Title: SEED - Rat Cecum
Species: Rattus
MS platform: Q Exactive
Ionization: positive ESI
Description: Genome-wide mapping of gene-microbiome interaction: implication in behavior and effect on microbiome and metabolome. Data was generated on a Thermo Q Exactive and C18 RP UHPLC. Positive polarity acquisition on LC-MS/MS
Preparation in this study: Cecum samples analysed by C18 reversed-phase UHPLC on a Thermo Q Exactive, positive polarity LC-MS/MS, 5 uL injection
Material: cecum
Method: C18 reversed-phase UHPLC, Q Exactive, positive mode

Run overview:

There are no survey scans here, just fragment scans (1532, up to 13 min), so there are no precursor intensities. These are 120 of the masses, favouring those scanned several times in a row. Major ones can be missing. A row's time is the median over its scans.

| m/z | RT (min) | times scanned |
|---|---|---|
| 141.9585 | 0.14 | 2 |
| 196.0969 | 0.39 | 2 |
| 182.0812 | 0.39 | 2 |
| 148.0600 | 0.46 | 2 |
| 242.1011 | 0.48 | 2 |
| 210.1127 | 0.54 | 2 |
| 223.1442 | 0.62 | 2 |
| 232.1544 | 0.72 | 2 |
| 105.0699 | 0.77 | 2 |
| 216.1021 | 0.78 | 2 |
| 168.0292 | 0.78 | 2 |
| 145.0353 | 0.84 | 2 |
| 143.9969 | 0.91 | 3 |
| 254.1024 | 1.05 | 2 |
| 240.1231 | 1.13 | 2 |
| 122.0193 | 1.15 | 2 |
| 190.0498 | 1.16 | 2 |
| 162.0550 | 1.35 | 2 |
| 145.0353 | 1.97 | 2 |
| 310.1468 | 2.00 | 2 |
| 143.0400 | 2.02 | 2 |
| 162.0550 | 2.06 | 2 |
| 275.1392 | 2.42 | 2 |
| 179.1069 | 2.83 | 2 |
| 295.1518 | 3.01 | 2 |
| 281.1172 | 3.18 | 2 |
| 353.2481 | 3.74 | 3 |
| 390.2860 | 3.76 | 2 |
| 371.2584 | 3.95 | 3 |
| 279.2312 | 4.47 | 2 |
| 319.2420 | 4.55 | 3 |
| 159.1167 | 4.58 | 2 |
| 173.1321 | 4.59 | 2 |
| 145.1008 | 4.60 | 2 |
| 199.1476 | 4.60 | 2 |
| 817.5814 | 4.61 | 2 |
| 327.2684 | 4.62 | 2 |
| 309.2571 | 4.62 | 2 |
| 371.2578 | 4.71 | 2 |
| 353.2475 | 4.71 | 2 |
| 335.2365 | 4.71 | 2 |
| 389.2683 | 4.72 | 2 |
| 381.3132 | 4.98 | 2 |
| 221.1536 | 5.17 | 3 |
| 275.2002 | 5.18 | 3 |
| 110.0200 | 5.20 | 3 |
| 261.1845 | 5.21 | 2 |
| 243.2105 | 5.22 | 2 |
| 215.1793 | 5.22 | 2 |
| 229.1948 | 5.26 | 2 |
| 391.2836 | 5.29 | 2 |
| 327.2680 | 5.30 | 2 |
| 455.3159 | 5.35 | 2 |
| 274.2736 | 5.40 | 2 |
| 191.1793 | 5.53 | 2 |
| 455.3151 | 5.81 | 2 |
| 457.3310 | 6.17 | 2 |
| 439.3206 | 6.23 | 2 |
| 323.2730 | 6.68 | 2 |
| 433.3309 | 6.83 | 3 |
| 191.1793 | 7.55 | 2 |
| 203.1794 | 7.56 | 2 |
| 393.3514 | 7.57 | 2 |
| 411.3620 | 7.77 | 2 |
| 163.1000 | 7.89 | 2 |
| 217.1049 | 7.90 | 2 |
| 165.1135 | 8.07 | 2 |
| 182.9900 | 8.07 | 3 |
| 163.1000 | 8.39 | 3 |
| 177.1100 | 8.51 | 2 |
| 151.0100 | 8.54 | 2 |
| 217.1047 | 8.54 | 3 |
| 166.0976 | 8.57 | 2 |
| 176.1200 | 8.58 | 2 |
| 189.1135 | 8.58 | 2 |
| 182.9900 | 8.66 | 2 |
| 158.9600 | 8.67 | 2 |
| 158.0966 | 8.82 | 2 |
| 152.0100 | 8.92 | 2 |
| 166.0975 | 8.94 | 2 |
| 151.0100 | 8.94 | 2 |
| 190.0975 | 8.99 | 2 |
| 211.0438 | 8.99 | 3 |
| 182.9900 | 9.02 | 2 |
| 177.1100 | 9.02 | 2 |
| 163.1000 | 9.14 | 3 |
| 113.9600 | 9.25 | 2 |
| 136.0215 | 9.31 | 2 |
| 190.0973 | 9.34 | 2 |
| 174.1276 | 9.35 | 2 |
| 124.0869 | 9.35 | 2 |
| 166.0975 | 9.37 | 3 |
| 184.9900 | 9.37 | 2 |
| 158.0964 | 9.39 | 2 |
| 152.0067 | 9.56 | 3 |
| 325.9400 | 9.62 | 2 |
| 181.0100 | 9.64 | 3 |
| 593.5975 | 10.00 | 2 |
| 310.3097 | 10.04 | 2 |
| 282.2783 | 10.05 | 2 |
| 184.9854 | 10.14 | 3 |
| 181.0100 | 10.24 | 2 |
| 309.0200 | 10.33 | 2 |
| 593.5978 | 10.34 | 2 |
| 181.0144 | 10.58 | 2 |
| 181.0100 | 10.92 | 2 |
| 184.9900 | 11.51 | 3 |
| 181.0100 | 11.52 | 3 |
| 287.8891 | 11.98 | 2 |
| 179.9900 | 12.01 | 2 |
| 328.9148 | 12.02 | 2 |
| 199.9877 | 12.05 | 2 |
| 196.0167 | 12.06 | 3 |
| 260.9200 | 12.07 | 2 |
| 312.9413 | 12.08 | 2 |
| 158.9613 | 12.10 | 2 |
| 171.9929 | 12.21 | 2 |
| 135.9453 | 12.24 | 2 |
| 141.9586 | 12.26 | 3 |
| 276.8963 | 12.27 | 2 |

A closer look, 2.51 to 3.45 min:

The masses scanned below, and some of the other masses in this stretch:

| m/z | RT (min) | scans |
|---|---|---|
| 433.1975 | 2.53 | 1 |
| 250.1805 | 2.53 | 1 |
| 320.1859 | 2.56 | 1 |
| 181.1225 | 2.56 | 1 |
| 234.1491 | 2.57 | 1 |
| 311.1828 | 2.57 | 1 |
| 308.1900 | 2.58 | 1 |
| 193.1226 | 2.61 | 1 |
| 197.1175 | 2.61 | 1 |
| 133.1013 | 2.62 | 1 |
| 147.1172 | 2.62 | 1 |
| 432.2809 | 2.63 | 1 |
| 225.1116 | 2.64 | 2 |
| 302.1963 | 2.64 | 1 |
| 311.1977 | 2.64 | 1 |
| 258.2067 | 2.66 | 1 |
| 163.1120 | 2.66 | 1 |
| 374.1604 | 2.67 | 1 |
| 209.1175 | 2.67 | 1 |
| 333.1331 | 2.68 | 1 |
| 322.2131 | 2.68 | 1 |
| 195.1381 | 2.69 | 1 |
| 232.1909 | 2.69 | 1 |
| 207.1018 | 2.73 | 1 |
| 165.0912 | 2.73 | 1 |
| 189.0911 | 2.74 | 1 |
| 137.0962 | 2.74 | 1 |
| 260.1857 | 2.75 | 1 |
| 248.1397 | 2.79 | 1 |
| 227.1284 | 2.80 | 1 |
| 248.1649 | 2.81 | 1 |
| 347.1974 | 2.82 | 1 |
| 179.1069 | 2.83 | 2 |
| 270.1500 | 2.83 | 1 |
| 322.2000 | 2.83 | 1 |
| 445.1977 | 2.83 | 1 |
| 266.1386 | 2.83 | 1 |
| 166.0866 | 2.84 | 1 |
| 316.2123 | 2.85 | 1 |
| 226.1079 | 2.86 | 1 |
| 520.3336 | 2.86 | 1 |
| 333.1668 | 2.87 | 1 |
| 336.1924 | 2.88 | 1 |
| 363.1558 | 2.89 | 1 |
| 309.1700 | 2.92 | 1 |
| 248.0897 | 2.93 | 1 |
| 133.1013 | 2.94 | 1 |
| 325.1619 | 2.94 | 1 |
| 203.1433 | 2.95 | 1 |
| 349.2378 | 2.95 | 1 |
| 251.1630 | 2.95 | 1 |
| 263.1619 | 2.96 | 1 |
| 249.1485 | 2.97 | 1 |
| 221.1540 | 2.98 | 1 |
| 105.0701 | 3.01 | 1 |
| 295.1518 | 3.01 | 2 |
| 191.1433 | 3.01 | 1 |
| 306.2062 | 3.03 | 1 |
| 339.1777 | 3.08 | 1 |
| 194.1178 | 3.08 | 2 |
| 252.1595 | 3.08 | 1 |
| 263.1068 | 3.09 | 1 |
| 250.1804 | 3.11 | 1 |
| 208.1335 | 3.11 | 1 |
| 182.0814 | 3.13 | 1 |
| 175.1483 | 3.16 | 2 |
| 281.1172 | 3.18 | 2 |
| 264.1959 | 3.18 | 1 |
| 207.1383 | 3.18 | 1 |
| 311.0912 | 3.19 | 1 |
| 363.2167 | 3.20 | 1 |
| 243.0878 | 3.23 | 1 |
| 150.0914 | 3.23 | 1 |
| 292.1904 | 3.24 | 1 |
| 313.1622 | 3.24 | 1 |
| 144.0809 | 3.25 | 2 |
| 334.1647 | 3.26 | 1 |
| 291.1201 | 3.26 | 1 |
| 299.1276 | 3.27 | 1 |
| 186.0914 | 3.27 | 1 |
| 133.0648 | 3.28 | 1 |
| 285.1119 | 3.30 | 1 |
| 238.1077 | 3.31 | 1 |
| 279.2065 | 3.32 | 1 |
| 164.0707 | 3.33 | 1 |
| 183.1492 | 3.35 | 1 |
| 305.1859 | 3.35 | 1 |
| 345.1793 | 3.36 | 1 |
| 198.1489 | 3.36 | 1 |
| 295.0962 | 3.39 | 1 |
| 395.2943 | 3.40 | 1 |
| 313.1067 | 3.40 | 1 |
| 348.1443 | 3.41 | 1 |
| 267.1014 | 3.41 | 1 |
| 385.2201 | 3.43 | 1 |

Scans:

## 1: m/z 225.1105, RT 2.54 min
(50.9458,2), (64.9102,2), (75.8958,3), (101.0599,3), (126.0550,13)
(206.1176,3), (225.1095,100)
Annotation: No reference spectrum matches. No confident formula. By mass alone: 101.0599 C5H9O2+.

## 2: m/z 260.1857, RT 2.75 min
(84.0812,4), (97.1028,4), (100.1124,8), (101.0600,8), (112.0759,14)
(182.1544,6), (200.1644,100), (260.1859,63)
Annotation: Ion formula C13H26NO4+; adduct and structure open. (p = 0.99).
Assigned peaks:
- 260.1859 C13H26NO4+ precursor
- 200.1644 C11H22NO2+
- 182.1544 C11H20NO+
- 112.0759 C6H10NO+
- 101.0600 C5H9O2+
- 100.1124 C6H14N+
- 84.0812 C5H10N+

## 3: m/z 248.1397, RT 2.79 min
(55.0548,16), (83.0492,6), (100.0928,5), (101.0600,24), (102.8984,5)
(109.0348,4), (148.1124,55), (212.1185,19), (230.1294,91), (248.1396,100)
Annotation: Ion C13H18N3O2+, likely [M+H]+ of C13H17N3O2; structure open. A better scan would help confirm this. (p = 0.70).
Assigned peaks:
- 248.1396 C13H18N3O2+ precursor
- 230.1294 C13H16N3O+
- 212.1185 C13H14N3+
- 148.1124 C10H14N+
- 101.0600 C5H9O2+
- 83.0492 C5H7O+
- 55.0548 C4H7+
Chance of each structure for C13H17N3O2 [M+H]+:
- OC12ONC(c3ccccn3)C1N1CCC2CC1: 18%
- Cc1[nH]nc2[nH]c(=O)cc(C3CCC(O)CC3)c12: 7%
- none of these: 75%

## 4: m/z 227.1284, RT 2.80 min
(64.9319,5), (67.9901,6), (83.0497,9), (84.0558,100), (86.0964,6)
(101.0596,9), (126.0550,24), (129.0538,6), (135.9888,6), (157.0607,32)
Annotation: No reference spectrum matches. No confident formula. By mass alone: 157.0607 C6H9N2O3+, 101.0596 C5H9O2+, 86.0964 C5H12N+, 83.0497 C5H7O+.

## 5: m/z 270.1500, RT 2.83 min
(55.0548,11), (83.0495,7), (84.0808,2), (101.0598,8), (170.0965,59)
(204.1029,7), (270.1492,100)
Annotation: Ion C17H20NO2+, likely [M]+ of C17H20NO2; structure open. (p = 0.78).
Assigned peaks:
- 270.1492 C17H20NO2+ precursor
- 204.1029 C12H14NO2+
- 170.0965 C12H12N+
- 101.0598 C5H9O2+
- 84.0808 C5H10N+
- 83.0495 C5H7O+
- 55.0548 C4H7+
Chance of each structure for C17H20NO2 [M]+:
- O=C(O)CCCC[n+]1ccc(Cc2ccccc2)cc1 (in silico): 9%
- O=C(O)CCCC[n+]1cccc(Cc2ccccc2)c1 (in silico): 8%
- none of these: 83%

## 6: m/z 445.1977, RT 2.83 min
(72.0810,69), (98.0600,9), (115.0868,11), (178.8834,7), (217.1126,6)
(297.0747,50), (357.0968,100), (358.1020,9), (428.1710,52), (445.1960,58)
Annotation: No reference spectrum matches. Candidate ion formulas, none certain: C23H29N2O7+, score 0.58; C18H34N2NaO7S+, score 0.28. If C23H29N2O7+: peaks explained: 428.1710 C23H26NO7+, 357.0968 C19H17O7+, 297.0747 C17H13O5+, 115.0868 C5H11N2O+, 98.0600 C5H8NO+, 72.0810 C4H10N+. Neutral losses: NH3 to 428.1710.

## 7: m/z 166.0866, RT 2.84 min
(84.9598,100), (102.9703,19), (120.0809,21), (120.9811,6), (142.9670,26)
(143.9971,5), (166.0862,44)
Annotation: Ion formula C9H12NO2+; adduct and structure open. Much of the strong signal is not assigned to this ion.

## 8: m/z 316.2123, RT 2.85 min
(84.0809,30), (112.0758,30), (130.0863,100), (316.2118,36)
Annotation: Ion C16H30NO5+, likely [M+H]+ of C16H29NO5; structure open. (p = 0.73).
Assigned peaks:
- 316.2118 C16H30NO5+ precursor
- 130.0863 C6H12NO2+
- 112.0758 C6H10NO+
- 84.0809 C5H10N+

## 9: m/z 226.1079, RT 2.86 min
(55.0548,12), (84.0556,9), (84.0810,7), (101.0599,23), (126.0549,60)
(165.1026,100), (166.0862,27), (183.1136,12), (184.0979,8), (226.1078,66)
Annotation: Ion C11H16NO4+, likely [M+H]+ of C11H15NO4; structure open. A better scan would help confirm this. (p = 0.86).
Assigned peaks:
- 226.1078 C11H16NO4+ precursor
- 166.0862 C9H12NO2+
- 126.0549 C6H8NO2+
- 101.0599 C5H9O2+
- 84.0810 C5H10N+
- 55.0548 C4H7+
Chance of each structure for C11H15NO4 [M+H]+:
- O=C(O)CCCCn1cccc1C(=O)CO (in silico): 10%
- none of these: 90%

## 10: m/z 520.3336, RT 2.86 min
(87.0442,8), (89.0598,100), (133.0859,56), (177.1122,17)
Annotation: C22H46O12, seen as [M+NH4]+. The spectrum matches undecaethylene glycol, OCCOCCOCCOCCOCCOCCOCCOCCOCCOCCOCCO (MSI level 2).
Assigned peaks:
- 177.1122 C8H17O4+ (piece *CCOCCOCCOCCO)
- 133.0859 C6H13O3+ (piece *CCOCCOCCO)
- 89.0598 C4H9O2+ (piece *CCOCCO)
- 87.0442 C4H7O2+

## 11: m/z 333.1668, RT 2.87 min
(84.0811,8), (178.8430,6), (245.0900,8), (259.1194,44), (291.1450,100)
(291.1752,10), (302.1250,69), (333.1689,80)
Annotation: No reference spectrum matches. No confident formula. Neutral losses: CH5N to 302.1250. By mass alone: 84.0811 C5H10N+.

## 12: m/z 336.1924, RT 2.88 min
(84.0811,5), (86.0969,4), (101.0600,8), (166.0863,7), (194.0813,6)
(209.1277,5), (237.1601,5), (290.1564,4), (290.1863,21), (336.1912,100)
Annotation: Best ion formula, uncertain: C17H26N3O4+. (p = 0.77).
Assigned peaks:
- 336.1912 C17H26N3O4+ precursor
- 290.1863 C16H24N3O2+
- 237.1601 C13H21N2O2+
- 209.1277 C11H17N2O2+
- 194.0813 C10H12NO3+
- 166.0863 C9H12NO2+
- 101.0600 C5H9O2+
- 86.0969 C5H12N+
- 84.0811 C5H10N+

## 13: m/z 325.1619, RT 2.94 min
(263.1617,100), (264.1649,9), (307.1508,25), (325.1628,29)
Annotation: Ion C15H26NaO6+, likely [M+Na]+ of C15H26O6; structure open. (p = 0.99).
Assigned peaks:
- 325.1628 C15H26NaO6+ precursor
- 307.1508 C15H24NaO5+
- 263.1617 C14H24NaO3+

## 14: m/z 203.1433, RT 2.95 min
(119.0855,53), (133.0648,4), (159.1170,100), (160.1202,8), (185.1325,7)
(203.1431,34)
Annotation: Ion formula C14H19O+; adduct and structure open. (p = 0.99).
Assigned peaks:
- 203.1431 C14H19O+ precursor
- 185.1325 C14H17+
- 159.1170 C12H15+
- 133.0648 C9H9O+
- 119.0855 C9H11+

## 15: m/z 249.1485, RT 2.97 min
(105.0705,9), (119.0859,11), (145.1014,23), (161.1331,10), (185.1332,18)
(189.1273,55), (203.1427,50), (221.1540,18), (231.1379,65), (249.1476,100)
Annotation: Ion formula C15H21O3+; adduct and structure open. (p = 1.00). Class: Prenol lipids.
Assigned peaks:
- 249.1476 C15H21O3+ precursor
- 231.1379 C15H19O2+
- 221.1540 C14H21O2+
- 203.1427 C14H19O+
- 189.1273 C13H17O+
- 185.1332 C14H17+
- 161.1331 C12H17+
- 145.1014 C11H13+
- 119.0859 C9H11+
- 105.0705 C8H9+

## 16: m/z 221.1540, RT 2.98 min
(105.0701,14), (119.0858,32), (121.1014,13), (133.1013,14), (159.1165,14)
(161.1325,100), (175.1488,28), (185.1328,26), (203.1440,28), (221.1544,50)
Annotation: Ion formula C14H21O2+; adduct and structure open. (p = 1.00).
Assigned peaks:
- 221.1544 C14H21O2+ precursor
- 203.1440 C14H19O+
- 185.1328 C14H17+
- 175.1488 C13H19+
- 161.1325 C12H17+
- 159.1165 C12H15+
- 133.1013 C10H13+
- 121.1014 C9H13+
- 119.0858 C9H11+
- 105.0701 C8H9+

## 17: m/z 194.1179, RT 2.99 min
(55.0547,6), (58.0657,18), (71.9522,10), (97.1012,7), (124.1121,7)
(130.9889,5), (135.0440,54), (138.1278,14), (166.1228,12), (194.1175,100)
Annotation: Ion formula C11H16NO2+; adduct and structure open. (p = 0.94).
Assigned peaks:
- 194.1175 C11H16NO2+ precursor
- 166.1228 C10H16NO+
- 138.1278 C9H16N+
- 135.0440 C8H7O2+
- 124.1121 C8H14N+
- 97.1012 C7H13+
- 58.0657 C3H8N+
- 55.0547 C4H7+

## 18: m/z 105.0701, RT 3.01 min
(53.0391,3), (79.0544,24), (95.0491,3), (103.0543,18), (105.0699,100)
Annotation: Ion formula C8H9+; adduct and structure open. (p = 1.00).
Assigned peaks:
- 105.0699 C8H9+ precursor
- 79.0544 C6H7+
- 53.0391 C4H5+

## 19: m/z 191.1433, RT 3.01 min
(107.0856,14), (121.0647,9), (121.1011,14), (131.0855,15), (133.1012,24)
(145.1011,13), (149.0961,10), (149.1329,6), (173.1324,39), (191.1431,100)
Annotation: Ion formula C13H19O+; adduct and structure open. (p = 1.00).
Assigned peaks:
- 191.1431 C13H19O+ precursor
- 173.1324 C13H17+
- 149.1329 C11H17+
- 149.0961 C10H13O+
- 145.1011 C11H13+
- 133.1012 C10H13+
- 131.0855 C10H11+
- 121.1011 C9H13+
- 121.0647 C8H9O+
- 107.0856 C8H11+

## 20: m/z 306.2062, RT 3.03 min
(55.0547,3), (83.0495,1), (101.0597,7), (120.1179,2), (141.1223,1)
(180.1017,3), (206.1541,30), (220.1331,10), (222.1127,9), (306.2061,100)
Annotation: Ion formula C18H28NO3+; adduct and structure open. (p = 0.97).
Assigned peaks:
- 306.2061 C18H28NO3+ precursor
- 222.1127 C12H16NO3+
- 220.1331 C13H18NO2+
- 206.1541 C13H20NO+
- 180.1017 C10H14NO2+
- 101.0597 C5H9O2+
- 83.0495 C5H7O+
- 55.0547 C4H7+

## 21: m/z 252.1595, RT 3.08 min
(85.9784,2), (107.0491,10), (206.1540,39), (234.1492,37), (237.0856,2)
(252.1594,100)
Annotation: Ion formula C14H22NO3+; adduct and structure open. (p = 0.99).
Assigned peaks:
- 252.1594 C14H22NO3+ precursor
- 234.1492 C14H20NO2+
- 206.1540 C13H20NO+
- 107.0491 C7H7O+
Chance of each structure for C14H21NO3 [M+H]+:
- CCN1C(=O)C2C3CC4C(OC1(C(C)C)C42)C3O: 7%
- 2-hydroxy-2-(4-methoxyphenyl)-N-(3-methylbutyl)acetamide, COc1ccc(C(O)C(=O)NCCC(C)C)cc1: 4%
- CCCCN1CCC2C=CCC(C(=O)O)C2C1=O: 4%
- none of these: 85%

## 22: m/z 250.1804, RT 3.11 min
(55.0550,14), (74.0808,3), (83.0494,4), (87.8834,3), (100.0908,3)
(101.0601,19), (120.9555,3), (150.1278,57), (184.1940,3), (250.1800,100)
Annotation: Ion formula C15H24NO2+; adduct and structure open. (p = 1.00).
Assigned peaks:
- 250.1800 C15H24NO2+ precursor
- 150.1278 C10H16N+
- 101.0601 C5H9O2+
- 83.0494 C5H7O+
- 55.0550 C4H7+

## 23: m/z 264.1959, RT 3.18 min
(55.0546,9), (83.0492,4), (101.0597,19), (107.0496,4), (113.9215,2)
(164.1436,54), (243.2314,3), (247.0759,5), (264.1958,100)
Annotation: Ion formula C16H26NO2+; adduct and structure open. (p = 0.99).
Assigned peaks:
- 264.1958 C16H26NO2+ precursor
- 164.1436 C11H18N+
- 107.0496 C7H7O+
- 101.0597 C5H9O2+
- 83.0492 C5H7O+
- 55.0546 C4H7+

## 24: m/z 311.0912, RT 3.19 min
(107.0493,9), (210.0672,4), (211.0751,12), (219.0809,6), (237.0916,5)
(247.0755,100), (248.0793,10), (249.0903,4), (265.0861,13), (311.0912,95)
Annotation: Ion C18H15O5+, likely [M+H]+ of C18H14O5; structure open. (p = 0.97).
Assigned peaks:
- 311.0912 C18H15O5+ precursor
- 265.0861 C17H13O3+
- 249.0903 C17H13O2+
- 247.0755 C17H11O2+
- 237.0916 C16H13O2+
- 219.0809 C16H11O+
- 211.0751 C14H11O2+
- 107.0493 C7H7O+

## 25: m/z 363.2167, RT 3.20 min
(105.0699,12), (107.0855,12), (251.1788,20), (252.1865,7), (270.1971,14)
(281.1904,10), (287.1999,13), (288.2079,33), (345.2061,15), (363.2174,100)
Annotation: Ion C21H31O5+, likely [M+H]+ of C21H30O5; structure open. (p = 0.91).
Assigned peaks:
- 363.2174 C21H31O5+ precursor
- 345.2061 C21H29O4+
- 288.2079 C19H28O2+•
- 287.1999 C19H27O2+
- 281.1904 C20H25O+
- 270.1971 C19H26O+•
- 252.1865 C19H24+•
- 251.1788 C19H23+
- 107.0855 C8H11+
- 105.0699 C8H9+
Chance of each structure for C21H30O5 [M+H]+:
- CC12CCC(=O)C=C1CCC1C2C(O)CC2(C)C(C(O)C(=O)O)CCC12: 14%
- CC(=O)C1CCC2C3CCC4CC(O)CCC4(C)C3C(=O)CC12C(=O)O: 8%
- CC12CCC3C(CCC4=CC(=O)CC(O)C43C)C1CCC2C(=O)C(O)O: 4%
- none of these: 74%

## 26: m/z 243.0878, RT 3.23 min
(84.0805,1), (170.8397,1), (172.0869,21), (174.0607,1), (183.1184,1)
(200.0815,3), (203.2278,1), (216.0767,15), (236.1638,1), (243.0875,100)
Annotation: [M+H]+ of C12H10N4O2: lumichrome, Cc1cc2nc3[nH]c(=O)[nH]c(=O)c3nc2cc1C. (p = 0.92).
Assigned peaks:
- 243.0875 C12H11N4O2+ precursor
- 216.0767 C11H10N3O2+
- 200.0815 C11H10N3O+
- 172.0869 C10H10N3+
Chance of each structure for C12H10N4O2 [M+H]+:
- lumichrome, Cc1cc2nc3[nH]c(=O)[nH]c(=O)c3nc2cc1C: 92%
- none of these: 8%

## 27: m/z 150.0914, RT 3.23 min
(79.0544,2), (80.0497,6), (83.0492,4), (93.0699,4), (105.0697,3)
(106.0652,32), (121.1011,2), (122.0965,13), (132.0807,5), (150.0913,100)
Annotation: Ion formula C9H12NO+; adduct and structure open. (p = 1.00).
Assigned peaks:
- 150.0913 C9H12NO+ precursor
- 132.0807 C9H10N+
- 122.0965 C8H12N+
- 106.0652 C7H8N+
- 105.0697 C8H9+
- 93.0699 C7H9+
- 83.0492 C5H7O+
- 80.0497 C5H6N+
- 79.0544 C6H7+

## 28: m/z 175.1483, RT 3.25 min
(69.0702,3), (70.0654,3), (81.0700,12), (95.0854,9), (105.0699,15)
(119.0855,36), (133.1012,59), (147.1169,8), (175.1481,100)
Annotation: Ion formula C13H19+; adduct and structure open. (p = 1.00).
Assigned peaks:
- 175.1481 C13H19+ precursor
- 147.1169 C11H15+
- 133.1012 C10H13+
- 119.0855 C9H11+
- 105.0699 C8H9+
- 95.0854 C7H11+
- 81.0700 C6H9+
- 69.0702 C5H9+
Chance of each structure for C13H20O [M+H-H2O]+:
- 2,5,5-trimethyl-1,3,6,7-tetrahydronaphthalen-2-ol, CC1(O)CC=C2C(=CCCC2(C)C)C1: 12%
- CC1=CC2=CC(O)CC(C)(C)C2CC1 (in silico): 3%
- none of these: 85%

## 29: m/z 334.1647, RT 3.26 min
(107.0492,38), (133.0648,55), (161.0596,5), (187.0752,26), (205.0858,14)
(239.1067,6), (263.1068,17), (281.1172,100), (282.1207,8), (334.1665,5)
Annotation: Ion C18H24NO5+, likely [M+NH4]+ of C18H20O5; structure open. (p = 0.98).
Assigned peaks:
- 334.1665 C18H24NO5+ precursor
- 281.1172 C18H17O3+
- 263.1068 C18H15O2+
- 239.1067 C16H15O2+
- 205.0858 C12H13O3+
- 187.0752 C12H11O2+
- 161.0596 C10H9O2+
- 133.0648 C9H9O+
- 107.0492 C7H7O+

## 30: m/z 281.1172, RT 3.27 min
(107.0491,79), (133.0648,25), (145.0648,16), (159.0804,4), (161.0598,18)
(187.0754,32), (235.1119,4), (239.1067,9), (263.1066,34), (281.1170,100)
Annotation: Comes out with scan 29, and together they fit one molecule, C18H20O5, as [M+NH4]+ there and [M+H-2H2O]+ here. So this ion is probably C18H17O3+.
Assigned peaks:
- 281.1170 C18H17O3+ precursor
- 263.1066 C18H15O2+
- 239.1067 C16H15O2+
- 235.1119 C17H15O+
- 187.0754 C12H11O2+
- 161.0598 C10H9O2+
- 159.0804 C11H11O+
- 145.0648 C10H9O+
- 133.0648 C9H9O+
- 107.0491 C7H7O+

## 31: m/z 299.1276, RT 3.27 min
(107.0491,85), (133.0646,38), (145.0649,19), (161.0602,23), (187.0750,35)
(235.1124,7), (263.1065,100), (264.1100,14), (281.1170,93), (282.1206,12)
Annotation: Elutes with scan 29, and the two masses fit one molecule, C18H20O5, as [M+NH4]+ there and [M+H-H2O]+ here. Going by this scan only: Enterolactone, C18H18O4, [M+H]+, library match (level 2). SMILES O=C1OCC(Cc2cccc(O)c2)C1Cc1cccc(O)c1.
Assigned peaks:
- 281.1170 C18H17O3+
- 263.1065 C18H15O2+
- 235.1124 C17H15O+
- 187.0750 C12H11O2+
- 161.0602 C10H9O2+
- 145.0649 C10H9O+
- 133.0646 C9H9O+
- 107.0491 C7H7O+ (piece *Cc1cccc(O)c1)

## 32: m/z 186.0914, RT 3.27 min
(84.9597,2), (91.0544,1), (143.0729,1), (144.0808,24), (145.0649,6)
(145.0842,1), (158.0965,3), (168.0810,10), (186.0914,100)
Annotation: Ion C12H12NO+, likely [M+H]+ of C12H11NO; structure open. (p = 0.86).
Assigned peaks:
- 186.0914 C12H12NO+ precursor
- 168.0810 C12H10N+
- 158.0965 C11H12N+
- 145.0649 C10H9O+
- 144.0808 C10H10N+
- 91.0544 C7H7+
Chance of each structure for C12H11NO [M+H]+:
- N-acetyl-2-naphthylamine, CC(=O)Nc1ccc2ccccc2c1: 6%
- N-naphthalen-1-ylacetamide, CC(=O)Nc1cccc2ccccc12: 5%
- none of these: 89%

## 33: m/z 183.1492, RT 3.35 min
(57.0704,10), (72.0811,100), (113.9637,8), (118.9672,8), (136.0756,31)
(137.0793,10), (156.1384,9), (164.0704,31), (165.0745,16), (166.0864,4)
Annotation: Ion formula C10H19N2O+; adduct and structure open. (p = 0.98).
Assigned peaks:
- 156.1384 C9H18NO+
- 72.0811 C4H10N+
- 57.0704 C4H9+

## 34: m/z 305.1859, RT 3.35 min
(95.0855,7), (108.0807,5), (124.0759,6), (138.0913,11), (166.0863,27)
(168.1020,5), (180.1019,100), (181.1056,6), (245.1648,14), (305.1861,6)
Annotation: Ion formula C17H25N2O3+; adduct and structure open. (p = 0.98).
Assigned peaks:
- 305.1861 C17H25N2O3+ precursor
- 245.1648 C15H21N2O+
- 180.1019 C10H14NO2+
- 168.1020 C9H14NO2+
- 166.0863 C9H12NO2+
- 138.0913 C8H12NO+
- 124.0759 C7H10NO+
- 108.0807 C7H10N+
- 95.0855 C7H11+

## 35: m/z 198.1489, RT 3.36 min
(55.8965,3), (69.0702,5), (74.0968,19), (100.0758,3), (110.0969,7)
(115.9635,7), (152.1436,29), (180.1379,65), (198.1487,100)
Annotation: Ion formula C11H20NO2+; adduct and structure open. (p = 0.99).
Assigned peaks:
- 198.1487 C11H20NO2+ precursor
- 180.1379 C11H18NO+
- 152.1436 C10H18N+
- 110.0969 C7H12N+
- 100.0758 C5H10NO+
- 74.0968 C4H12N+
- 69.0702 C5H9+

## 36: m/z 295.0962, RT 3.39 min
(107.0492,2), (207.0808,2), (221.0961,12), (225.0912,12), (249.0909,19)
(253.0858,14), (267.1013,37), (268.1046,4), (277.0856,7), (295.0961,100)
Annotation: Ion formula C18H15O4+; adduct and structure open. (p = 1.00).
Assigned peaks:
- 295.0961 C18H15O4+ precursor
- 277.0856 C18H13O3+
- 267.1013 C17H15O3+
- 253.0858 C16H13O3+
- 249.0909 C17H13O2+
- 225.0912 C15H13O2+
- 221.0961 C16H13O+
- 207.0808 C15H11O+
- 107.0492 C7H7O+

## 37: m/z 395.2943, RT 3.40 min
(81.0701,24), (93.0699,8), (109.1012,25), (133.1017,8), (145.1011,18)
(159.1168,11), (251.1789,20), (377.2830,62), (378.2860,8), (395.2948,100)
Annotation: Ion formula C27H39O2+; adduct and structure open. (p = 1.00).
Assigned peaks:
- 395.2948 C27H39O2+ precursor
- 377.2830 C27H37O+
- 251.1789 C19H23+
- 159.1168 C12H15+
- 145.1011 C11H13+
- 133.1017 C10H13+
- 109.1012 C8H13+
- 93.0699 C7H9+
- 81.0701 C6H9+
Chance of each structure for C27H42O4 [M+H-2H2O]+:
- Cryptogenin, CC(CO)CCC(=O)C(C)C1C(=O)CC2C3CC=C4CC(O)CCC4(C)C3CCC21C: 17%
- CC(CO)CCC(=O)C(C)C1CCC2C3CC=C4CC(O)CCC4(C)C3CC(=O)C12C: 3%
- none of these: 80%

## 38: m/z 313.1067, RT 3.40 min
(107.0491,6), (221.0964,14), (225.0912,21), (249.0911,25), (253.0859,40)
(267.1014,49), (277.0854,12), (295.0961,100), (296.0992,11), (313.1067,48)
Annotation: Ion C18H17O5+, likely [M+H]+ of C18H16O5; structure open. (p = 0.90).
Assigned peaks:
- 313.1067 C18H17O5+ precursor
- 295.0961 C18H15O4+
- 277.0854 C18H13O3+
- 267.1014 C17H15O3+
- 253.0859 C16H13O3+
- 249.0911 C17H13O2+
- 225.0912 C15H13O2+
- 221.0964 C16H13O+
- 107.0491 C7H7O+

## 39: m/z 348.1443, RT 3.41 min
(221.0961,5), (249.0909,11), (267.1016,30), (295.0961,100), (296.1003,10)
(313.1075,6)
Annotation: Ion formula C18H22NO6+; adduct and structure open. (p = 0.99).
Assigned peaks:
- 313.1075 C18H17O5+
- 295.0961 C18H15O4+
- 267.1016 C17H15O3+
- 249.0909 C17H13O2+
- 221.0961 C16H13O+

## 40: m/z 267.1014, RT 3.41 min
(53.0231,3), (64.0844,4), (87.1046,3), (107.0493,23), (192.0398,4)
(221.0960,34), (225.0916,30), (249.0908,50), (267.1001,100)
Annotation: Ion formula C17H15O3+; adduct and structure open. (p = 1.00).
Assigned peaks:
- 267.1001 C17H15O3+ precursor
- 249.0908 C17H13O2+
- 225.0916 C15H13O2+
- 221.0960 C16H13O+
- 107.0493 C7H7O+

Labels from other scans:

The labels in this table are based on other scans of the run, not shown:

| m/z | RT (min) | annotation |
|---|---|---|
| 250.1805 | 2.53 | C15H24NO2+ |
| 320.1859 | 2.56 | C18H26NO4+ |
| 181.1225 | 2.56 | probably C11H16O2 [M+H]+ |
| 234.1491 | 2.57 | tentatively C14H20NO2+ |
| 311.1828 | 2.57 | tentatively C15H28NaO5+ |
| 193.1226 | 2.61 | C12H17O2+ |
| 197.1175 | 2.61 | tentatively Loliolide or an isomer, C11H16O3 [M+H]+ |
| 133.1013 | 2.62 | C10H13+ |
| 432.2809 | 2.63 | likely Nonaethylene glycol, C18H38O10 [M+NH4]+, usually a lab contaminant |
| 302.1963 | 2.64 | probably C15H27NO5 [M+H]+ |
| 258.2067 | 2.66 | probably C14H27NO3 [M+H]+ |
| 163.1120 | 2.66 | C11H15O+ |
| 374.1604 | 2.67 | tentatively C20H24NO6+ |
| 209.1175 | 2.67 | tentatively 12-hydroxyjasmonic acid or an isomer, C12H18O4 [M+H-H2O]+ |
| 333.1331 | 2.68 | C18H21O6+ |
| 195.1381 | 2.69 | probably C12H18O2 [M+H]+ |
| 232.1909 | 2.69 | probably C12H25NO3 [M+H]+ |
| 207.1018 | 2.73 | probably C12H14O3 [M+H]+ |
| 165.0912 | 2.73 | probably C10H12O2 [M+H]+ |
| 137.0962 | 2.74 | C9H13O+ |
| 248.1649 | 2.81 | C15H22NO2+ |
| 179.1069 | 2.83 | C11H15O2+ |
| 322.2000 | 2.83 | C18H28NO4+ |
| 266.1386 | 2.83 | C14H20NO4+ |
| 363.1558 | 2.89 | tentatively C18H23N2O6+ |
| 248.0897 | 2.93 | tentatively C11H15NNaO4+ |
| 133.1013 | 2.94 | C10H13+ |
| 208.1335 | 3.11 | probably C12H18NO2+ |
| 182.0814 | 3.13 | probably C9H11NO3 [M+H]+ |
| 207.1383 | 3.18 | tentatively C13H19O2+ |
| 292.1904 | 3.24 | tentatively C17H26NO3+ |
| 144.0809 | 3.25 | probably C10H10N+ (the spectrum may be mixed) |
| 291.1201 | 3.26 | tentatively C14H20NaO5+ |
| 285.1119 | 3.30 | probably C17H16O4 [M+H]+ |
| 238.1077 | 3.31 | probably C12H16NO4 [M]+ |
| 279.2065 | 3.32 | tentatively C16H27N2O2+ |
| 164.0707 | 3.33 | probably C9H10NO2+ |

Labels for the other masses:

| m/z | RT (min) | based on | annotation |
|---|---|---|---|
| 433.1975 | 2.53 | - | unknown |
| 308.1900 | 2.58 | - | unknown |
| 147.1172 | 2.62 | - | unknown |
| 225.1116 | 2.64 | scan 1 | unknown |
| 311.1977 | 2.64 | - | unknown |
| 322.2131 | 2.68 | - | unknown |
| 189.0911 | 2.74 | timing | probably [M+H-H2O]+ of the molecule that gives 207.1018 (C12H14O3) |
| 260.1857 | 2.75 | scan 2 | C13H26NO4+ |
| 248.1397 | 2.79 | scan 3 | probably C13H17N3O2 [M+H]+ |
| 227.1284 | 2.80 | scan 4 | unknown |
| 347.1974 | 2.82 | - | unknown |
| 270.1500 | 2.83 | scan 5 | probably C17H20NO2 [M]+ |
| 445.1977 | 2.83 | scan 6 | unknown |
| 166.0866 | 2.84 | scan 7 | probably C9H12NO2+ (the spectrum may be mixed) |
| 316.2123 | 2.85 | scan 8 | probably C16H29NO5 [M+H]+ |
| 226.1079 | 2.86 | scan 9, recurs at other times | probably C11H15NO4 [M+H]+ (perhaps background, or a peak's tail) |
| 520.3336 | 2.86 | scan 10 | putatively undecaethylene glycol, C22H46O12 [M+NH4]+, usually a lab contaminant |
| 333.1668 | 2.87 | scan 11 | unknown |
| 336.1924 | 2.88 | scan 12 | tentatively C17H26N3O4+ |
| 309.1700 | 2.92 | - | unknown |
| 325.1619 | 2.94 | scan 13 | probably C15H26O6 [M+Na]+ |
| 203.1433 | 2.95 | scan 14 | C14H19O+ |
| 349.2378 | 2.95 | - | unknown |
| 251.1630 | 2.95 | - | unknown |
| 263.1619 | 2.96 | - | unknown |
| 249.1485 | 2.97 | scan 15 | C15H21O3+ |
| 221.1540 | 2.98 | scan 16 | C14H21O2+ |
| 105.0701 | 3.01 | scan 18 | C8H9+ |
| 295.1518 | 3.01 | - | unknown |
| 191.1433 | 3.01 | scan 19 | C13H19O+ |
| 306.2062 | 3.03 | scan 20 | C18H28NO3+ |
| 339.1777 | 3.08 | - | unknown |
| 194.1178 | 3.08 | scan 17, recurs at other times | C11H16NO2+ (perhaps background, or a peak's tail) |
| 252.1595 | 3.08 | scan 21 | C14H22NO3+ |
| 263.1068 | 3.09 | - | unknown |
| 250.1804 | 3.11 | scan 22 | C15H24NO2+ |
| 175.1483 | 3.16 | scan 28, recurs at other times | C13H19+ (perhaps background, or a peak's tail) |
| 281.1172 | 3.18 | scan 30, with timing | probably [M+H-2H2O]+ of the molecule that gives 334.1647 (C18H20O5) |
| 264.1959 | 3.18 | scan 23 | C16H26NO2+ |
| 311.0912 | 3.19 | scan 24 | probably C18H14O5 [M+H]+ |
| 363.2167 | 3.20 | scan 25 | probably C21H30O5 [M+H]+ |
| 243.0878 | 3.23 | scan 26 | lumichrome, C12H10N4O2 [M+H]+ |
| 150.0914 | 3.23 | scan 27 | C9H12NO+ |
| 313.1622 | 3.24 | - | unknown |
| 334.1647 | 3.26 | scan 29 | probably C18H20O5 [M+NH4]+ |
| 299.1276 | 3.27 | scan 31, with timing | putatively Enterolactone, C18H18O4 [M+H]+, though it may just be [M+H-H2O]+ of the molecule that gives 334.1647 (C18H20O5) |
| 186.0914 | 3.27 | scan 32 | probably C12H11NO [M+H]+ |
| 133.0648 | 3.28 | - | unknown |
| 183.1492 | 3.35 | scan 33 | C10H19N2O+ |
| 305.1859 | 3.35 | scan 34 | C17H25N2O3+ |
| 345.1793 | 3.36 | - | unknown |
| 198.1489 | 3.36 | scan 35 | C11H20NO2+ |
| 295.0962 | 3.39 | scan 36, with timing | probably [M+H-H2O]+ of the molecule that gives 313.1067 (C18H16O5) |
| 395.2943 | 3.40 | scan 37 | C27H39O2+ |
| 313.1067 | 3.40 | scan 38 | probably C18H16O5 [M+H]+ |
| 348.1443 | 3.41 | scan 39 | C18H22NO6+ |
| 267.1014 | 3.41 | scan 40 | C17H15O3+ |
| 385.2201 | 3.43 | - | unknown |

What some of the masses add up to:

- At 2.73 min, 2 masses probably come from one molecule, C12H14O3: 207.1018 [M+H]+ and 189.0911 [M+H-H2O]+.
- At 3.26 min, 2 masses probably come from one molecule, C18H20O5: 334.1647 [M+NH4]+ and 281.1172 [M+H-2H2O]+.
- At 3.40 min, 2 masses probably come from one molecule, C18H16O5: 313.1067 [M+H]+ and 295.0962 [M+H-H2O]+.